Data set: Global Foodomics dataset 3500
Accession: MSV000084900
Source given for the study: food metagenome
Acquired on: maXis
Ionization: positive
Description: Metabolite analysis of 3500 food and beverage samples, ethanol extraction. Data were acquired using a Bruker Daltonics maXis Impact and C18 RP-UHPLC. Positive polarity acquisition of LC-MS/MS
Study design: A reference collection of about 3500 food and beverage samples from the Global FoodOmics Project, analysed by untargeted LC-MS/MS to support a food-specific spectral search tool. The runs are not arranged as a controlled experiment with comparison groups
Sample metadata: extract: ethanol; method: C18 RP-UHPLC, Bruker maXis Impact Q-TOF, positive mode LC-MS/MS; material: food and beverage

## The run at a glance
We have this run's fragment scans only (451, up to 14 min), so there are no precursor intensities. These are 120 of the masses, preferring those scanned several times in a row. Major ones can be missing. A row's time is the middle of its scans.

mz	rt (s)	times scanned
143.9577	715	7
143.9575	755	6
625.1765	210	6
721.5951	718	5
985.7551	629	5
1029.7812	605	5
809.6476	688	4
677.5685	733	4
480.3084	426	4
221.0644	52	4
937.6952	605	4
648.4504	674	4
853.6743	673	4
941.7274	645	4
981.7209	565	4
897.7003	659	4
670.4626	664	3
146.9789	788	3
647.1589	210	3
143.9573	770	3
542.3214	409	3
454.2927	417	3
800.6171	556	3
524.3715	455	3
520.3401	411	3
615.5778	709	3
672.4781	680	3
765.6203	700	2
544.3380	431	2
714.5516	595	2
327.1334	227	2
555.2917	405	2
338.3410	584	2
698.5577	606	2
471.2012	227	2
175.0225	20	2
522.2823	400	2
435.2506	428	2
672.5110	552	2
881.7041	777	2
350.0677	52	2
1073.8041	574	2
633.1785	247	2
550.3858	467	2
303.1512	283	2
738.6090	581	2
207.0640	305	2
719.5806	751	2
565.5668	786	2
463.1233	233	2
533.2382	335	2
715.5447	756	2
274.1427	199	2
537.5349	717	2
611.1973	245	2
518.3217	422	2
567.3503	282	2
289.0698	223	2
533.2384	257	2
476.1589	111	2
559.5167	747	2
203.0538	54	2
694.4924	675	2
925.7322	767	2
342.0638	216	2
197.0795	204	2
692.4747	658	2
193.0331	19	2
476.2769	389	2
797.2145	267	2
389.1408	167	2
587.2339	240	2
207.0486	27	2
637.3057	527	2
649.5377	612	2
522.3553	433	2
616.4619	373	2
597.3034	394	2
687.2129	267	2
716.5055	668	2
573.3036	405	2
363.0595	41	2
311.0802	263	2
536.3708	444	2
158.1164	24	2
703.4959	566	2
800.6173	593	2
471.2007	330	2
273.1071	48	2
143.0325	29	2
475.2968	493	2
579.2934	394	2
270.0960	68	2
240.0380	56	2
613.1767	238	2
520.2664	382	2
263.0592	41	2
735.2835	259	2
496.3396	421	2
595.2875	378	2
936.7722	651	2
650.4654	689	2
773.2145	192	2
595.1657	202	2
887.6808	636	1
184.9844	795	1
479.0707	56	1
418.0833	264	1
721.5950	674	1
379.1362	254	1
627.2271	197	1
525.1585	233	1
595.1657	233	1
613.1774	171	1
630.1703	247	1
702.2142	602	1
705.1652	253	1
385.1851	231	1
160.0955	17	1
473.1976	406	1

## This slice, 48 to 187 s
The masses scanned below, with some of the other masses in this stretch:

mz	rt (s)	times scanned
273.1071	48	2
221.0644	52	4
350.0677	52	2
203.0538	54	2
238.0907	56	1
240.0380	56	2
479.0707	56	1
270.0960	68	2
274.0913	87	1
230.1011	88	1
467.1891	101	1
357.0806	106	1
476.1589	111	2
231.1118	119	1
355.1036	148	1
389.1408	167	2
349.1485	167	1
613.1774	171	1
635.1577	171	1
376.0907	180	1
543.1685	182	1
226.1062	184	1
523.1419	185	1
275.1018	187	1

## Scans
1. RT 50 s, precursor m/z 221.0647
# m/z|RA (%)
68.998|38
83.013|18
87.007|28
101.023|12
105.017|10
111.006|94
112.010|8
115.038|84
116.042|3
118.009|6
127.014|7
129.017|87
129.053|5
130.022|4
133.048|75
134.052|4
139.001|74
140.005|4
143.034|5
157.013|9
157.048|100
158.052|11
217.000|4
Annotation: Assigned product ions: 157.048 C7H9O4+, 133.048 C5H9O4+, 129.017 C5H5O4+, 115.038 C5H7O3+, 111.006 C5H3O3+, 87.007 C3H3O3+. Ion C8H13O7+, likely [M+H]+ of C8H12O7; structure open. Estimated probability 0.97. Likely class: Carboxylic acids and derivatives.
Chance of each structure for C8H12O7 [M+H]+:
- 2-(2-ethoxy-2-oxoethyl)-2-hydroxybutanedioic acid, CCOC(=O)CC(O)(CC(=O)O)C(=O)O: 0.40
- Citronensauredimethylester, COC(=O)CC(O)(CC(=O)OC)C(=O)O: 0.04
- 3-ethoxycarbonyl-3-hydroxypentanedioic acid, CCOC(=O)C(O)(CC(=O)O)CC(=O)O: 0.03
- not listed: 0.53

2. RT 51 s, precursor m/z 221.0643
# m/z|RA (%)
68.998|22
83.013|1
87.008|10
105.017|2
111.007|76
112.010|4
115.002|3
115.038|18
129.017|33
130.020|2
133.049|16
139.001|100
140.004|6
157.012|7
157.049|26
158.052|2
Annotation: Peaks explained: 157.049 C7H9O4+, 129.017 C5H5O4+, 111.007 C5H3O3+. Ion C8H13O7+, likely [M+H]+ of C8H12O7; structure open. Estimated probability 1.00. Likely class: Carboxylic acids and derivatives.
Chance of each structure for C8H12O7 [M+H]+:
- 2-(2-ethoxy-2-oxoethyl)-2-hydroxybutanedioic acid, CCOC(=O)CC(O)(CC(=O)O)C(=O)O: 0.40
- Citronensauredimethylester, COC(=O)CC(O)(CC(=O)OC)C(=O)O: 0.04
- 3-ethoxycarbonyl-3-hydroxypentanedioic acid, CCOC(=O)C(O)(CC(=O)O)CC(=O)O: 0.03
- not listed: 0.53

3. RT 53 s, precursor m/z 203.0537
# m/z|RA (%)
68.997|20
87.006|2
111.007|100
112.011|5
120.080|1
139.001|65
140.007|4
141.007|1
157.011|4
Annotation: Elutes with scan 1, and together they fit one molecule, C8H12O7, as [M+H]+ there and [M+H-H2O]+ here. The ion is then C8H11O6+.

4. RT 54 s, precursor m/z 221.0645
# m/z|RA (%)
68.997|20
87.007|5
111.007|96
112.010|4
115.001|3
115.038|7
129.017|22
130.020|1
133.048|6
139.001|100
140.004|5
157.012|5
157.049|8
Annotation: Assigned ions: 157.049 C7H9O4+, 129.017 C5H5O4+, 111.007 C5H3O3+, 68.997 C3HO2+. Ion C8H13O7+, likely [M+H]+ of C8H12O7; structure open. Estimated probability 1.00. Likely class: Carboxylic acids and derivatives.
Chance of each structure for C8H12O7 [M+H]+:
- 2-(2-ethoxy-2-oxoethyl)-2-hydroxybutanedioic acid, CCOC(=O)CC(O)(CC(=O)O)C(=O)O: 0.40
- Citronensauredimethylester, COC(=O)CC(O)(CC(=O)OC)C(=O)O: 0.04
- 3-ethoxycarbonyl-3-hydroxypentanedioic acid, CCOC(=O)C(O)(CC(=O)O)CC(=O)O: 0.03
- not listed: 0.53

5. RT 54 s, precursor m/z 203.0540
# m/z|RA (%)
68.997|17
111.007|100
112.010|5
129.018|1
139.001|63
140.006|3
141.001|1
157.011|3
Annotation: Elutes with scan 1, and together they fit one molecule, C8H12O7, as [M+H]+ there and [M+H-H2O]+ here. That would make the ion C8H11O6+.

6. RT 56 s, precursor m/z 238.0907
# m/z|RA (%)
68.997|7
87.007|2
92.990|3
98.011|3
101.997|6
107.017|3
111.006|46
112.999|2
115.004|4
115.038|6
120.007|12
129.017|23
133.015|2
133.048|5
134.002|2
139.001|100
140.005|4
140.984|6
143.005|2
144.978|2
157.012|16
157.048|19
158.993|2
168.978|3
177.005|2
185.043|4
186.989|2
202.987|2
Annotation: Appears at about the same time as scan 1, and the two masses fit one molecule, C8H12O7, as [M+H]+ there and [M+NH4]+ here. So this ion is probably C8H16NO7+.
Chance of each structure for C8H12O7 [M+NH4]+:
- 2-(2-ethoxy-2-oxoethyl)-2-hydroxybutanedioic acid, CCOC(=O)CC(O)(CC(=O)O)C(=O)O: 0.24
- 3-ethoxycarbonyl-3-hydroxypentanedioic acid, CCOC(=O)C(O)(CC(=O)O)CC(=O)O: 0.06
- not listed: 0.70

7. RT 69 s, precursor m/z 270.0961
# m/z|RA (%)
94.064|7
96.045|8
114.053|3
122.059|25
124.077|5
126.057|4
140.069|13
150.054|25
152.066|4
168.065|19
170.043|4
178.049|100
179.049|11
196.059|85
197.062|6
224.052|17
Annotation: Formula candidates: C12H16NO6+ 0.61. The first would be C12H15NO6 as [M+H]+. Losses from the precursor: C2H6O to 224.052. By mass alone: 96.045 C5H6NO+, 94.064 C6H8N+.

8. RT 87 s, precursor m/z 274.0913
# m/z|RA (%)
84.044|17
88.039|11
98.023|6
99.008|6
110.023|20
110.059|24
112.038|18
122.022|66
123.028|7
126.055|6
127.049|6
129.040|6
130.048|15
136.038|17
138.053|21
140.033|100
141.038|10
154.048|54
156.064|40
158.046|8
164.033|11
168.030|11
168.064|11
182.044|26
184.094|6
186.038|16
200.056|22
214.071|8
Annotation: Fragment formulas: 182.044 C8H8NO4+, 156.064 C7H10NO3+, 154.048 C7H8NO3+, 140.033 C6H6NO3+, 122.022 C6H4NO2+, 110.059 C6H8NO+. Tentative composition C11H16NO7+. Estimated probability 0.79.

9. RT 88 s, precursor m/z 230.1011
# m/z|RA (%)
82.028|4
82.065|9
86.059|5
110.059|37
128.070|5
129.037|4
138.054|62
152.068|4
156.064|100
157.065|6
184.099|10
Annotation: Fragment formulas: 156.064 C7H10NO3+, 138.054 C7H8NO2+, 128.070 C6H10NO2+, 110.059 C6H8NO+, 86.059 C4H8NO+, 82.065 C5H8N+. Tentative composition C10H16NO5+. Estimated probability 0.77.

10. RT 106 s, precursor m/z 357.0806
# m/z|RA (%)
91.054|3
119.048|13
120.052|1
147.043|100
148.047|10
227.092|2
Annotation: [M+H]+ of C15H16O10, probably Coumaroyl + C6H9O8, O=C(C=Cc1ccc(O)cc1)OC(C(=O)O)C(O)C(O)C(O)C(=O)O. Estimated probability 0.81.
Chance of each structure for C15H16O10 [M+H]+:
- Coumaroyl + C6H9O8, O=C(C=Cc1ccc(O)cc1)OC(C(=O)O)C(O)C(O)C(O)C(=O)O: 0.81
- not listed: 0.19

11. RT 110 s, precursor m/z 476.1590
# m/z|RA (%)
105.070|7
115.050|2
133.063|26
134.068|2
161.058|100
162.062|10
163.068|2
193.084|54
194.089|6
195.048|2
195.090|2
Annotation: Assigned ions: 193.084 C11H13O3+, 161.058 C10H9O2+, 133.063 C9H9O+. Tentative composition C20H30NO10S+. Estimated probability 0.69.

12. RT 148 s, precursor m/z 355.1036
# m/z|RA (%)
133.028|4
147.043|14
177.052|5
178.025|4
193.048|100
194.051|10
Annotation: Fragment formulas: 193.048 C10H9O4+, 147.043 C9H7O2+. Tentatively Scopolin, COc1cc2ccc(=O)oc2cc1OC1OC(CO)C(O)C(O)C1O or a related isomer (C16H18O9, [M+H]+). Estimated probability 0.62. Likely class: Coumarins and derivatives.

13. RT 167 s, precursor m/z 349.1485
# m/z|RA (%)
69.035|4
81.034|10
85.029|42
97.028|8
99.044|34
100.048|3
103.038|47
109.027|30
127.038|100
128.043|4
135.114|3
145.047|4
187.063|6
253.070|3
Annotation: Peaks explained: 127.038 C6H7O3+, 103.038 C4H7O3+, 85.029 C4H5O2+. Ion formula C15H25O9+; adduct and structure open. Estimated probability 1.00.

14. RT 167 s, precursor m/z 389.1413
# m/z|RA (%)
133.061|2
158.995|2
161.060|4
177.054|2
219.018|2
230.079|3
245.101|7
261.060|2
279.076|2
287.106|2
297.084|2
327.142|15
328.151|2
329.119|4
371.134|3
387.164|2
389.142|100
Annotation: Tentative composition C15H26NaO10+. A better scan would help confirm this.

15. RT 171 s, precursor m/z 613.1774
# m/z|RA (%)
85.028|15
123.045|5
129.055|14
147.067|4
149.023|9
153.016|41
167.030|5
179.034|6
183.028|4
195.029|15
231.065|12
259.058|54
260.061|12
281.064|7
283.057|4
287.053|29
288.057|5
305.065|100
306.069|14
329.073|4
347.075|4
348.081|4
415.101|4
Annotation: Assigned product ions: 305.065 C15H13O7+, 259.058 C14H11O5+, 153.016 C7H5O4+. Ion C27H33O16+, likely [M+H]+ of C27H32O16; structure open. Estimated probability 0.99. Likely class: Flavonoids.
Chance of each structure for C27H32O16 [M+H]+:
- CC1OC(OCC2OC(Oc3cc(O)c4c(c3)OC(c3ccc(O)c(O)c3)C(O)C4=O)C(O)C(O)C2O)C(O)C(O)C1O: 0.11
- not listed: 0.89

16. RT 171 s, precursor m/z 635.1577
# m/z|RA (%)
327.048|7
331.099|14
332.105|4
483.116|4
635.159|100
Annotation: Elutes with scan 15, and together they fit one molecule, C27H32O16, as [M+H]+ there and [M+Na]+ here. So this ion is probably C27H32NaO16+.
Chance of each structure for C27H32O16 [M+Na]+:
- COc1cc2c(=O)c3c(O)c(OC)c(OC4OC(CO)C(O)C(O)C4OC4OC(C)C(O)C(O)C4O)cc3oc2cc1O: 0.11
- CC1OC(OCC2OC(OC3=C(c4ccc(O)c(O)c4)Oc4cc(O)cc(O)c4C3O)C(O)C(O)C2O)C(O)C(O)C1O: 0.09
- CC1OC(OCC2OC(Oc3cc(O)c4c(c3)OC(c3ccc(O)c(O)c3)C(O)C4=O)C(O)C(O)C2O)C(O)C(O)C1O: 0.05
- not listed: 0.75

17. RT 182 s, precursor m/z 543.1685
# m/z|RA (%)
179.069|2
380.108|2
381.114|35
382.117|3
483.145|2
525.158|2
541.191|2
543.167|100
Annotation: Ion formula C22H32NaO14+; adduct and structure open. Estimated probability 0.96.

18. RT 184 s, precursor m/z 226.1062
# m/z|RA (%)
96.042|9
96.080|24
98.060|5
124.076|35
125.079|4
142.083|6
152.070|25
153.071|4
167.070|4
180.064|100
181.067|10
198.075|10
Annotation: Formula candidates: C11H16NO4+ 0.32. Losses from the precursor: C2H6O to 180.064. By mass alone: 152.070 C8H10NO2+, 124.076 C7H10NO+, 98.060 C5H8NO+, 96.080 C6H10N+.

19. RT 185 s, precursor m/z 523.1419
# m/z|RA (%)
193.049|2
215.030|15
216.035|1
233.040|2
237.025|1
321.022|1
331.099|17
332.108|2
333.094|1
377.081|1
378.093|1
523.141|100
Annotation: Losses: C6H10O4 (an anhydro-deoxyhexose) to 377.081. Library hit: 6-methoxy-7-[3,4,5-trihydroxy-6-[(3,4,5-trihydroxy-6-methyloxan-2-yl)oxymethyl]oxan-2-yl]oxychromen-2-one; C22H28O13; [M+Na]+; OC1C(O)C(C)OC(OCC2OC(Oc3cc4oc(=O)ccc4cc3OC)C(O)C(O)C2O)C1O. A positional isomer or stereoisomer could give the same spectrum. Compound class: Phenylpropanoids and polyketides > Coumarins and derivatives.

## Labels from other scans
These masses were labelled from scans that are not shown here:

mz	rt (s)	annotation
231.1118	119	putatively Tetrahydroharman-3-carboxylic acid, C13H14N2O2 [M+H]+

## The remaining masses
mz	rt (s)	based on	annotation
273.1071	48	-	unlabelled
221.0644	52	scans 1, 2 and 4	probably C8H12O7 [M+H]+
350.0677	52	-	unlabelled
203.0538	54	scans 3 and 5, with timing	probably [M+H-H2O]+ of the molecule that gives 221.0644 (C8H12O7)
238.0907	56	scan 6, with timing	probably [M+NH4]+ of the molecule that gives 221.0644 (C8H12O7)
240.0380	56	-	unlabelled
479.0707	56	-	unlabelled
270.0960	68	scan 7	unlabelled
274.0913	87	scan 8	tentatively C11H16NO7+
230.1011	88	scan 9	tentatively C10H16NO5+
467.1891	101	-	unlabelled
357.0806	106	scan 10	likely Coumaroyl + C6H9O8, C15H16O10 [M+H]+
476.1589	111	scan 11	tentatively C20H30NO10S+
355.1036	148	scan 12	tentatively Scopolin or an isomer, C16H18O9 [M+H]+
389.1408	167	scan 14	tentatively C15H26NaO10+
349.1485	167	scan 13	C15H25O9+
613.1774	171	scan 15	probably C27H32O16 [M+H]+
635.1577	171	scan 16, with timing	probably [M+Na]+ of the molecule that gives 613.1774 (C27H32O16)
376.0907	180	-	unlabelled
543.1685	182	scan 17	C22H32NaO14+
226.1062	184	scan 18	unlabelled
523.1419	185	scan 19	putatively 6-methoxy-7-[3,4,5-trihydroxy-6-[(3,4,5-trihydroxy-6-methyloxan-2-yl)oxymethyl]oxan-2-yl]oxychromen-2-one or an isomer, C22H28O13 [M+Na]+
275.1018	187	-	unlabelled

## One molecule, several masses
- At 52 s, 3 masses probably come from one molecule, C8H12O7: 221.0644 [M+H]+, 238.0907 [M+NH4]+ and 203.0538 [M+H-H2O]+.
- At 171 s, 2 masses probably come from one molecule, C27H32O16: 613.1774 [M+H]+ and 635.1577 [M+Na]+.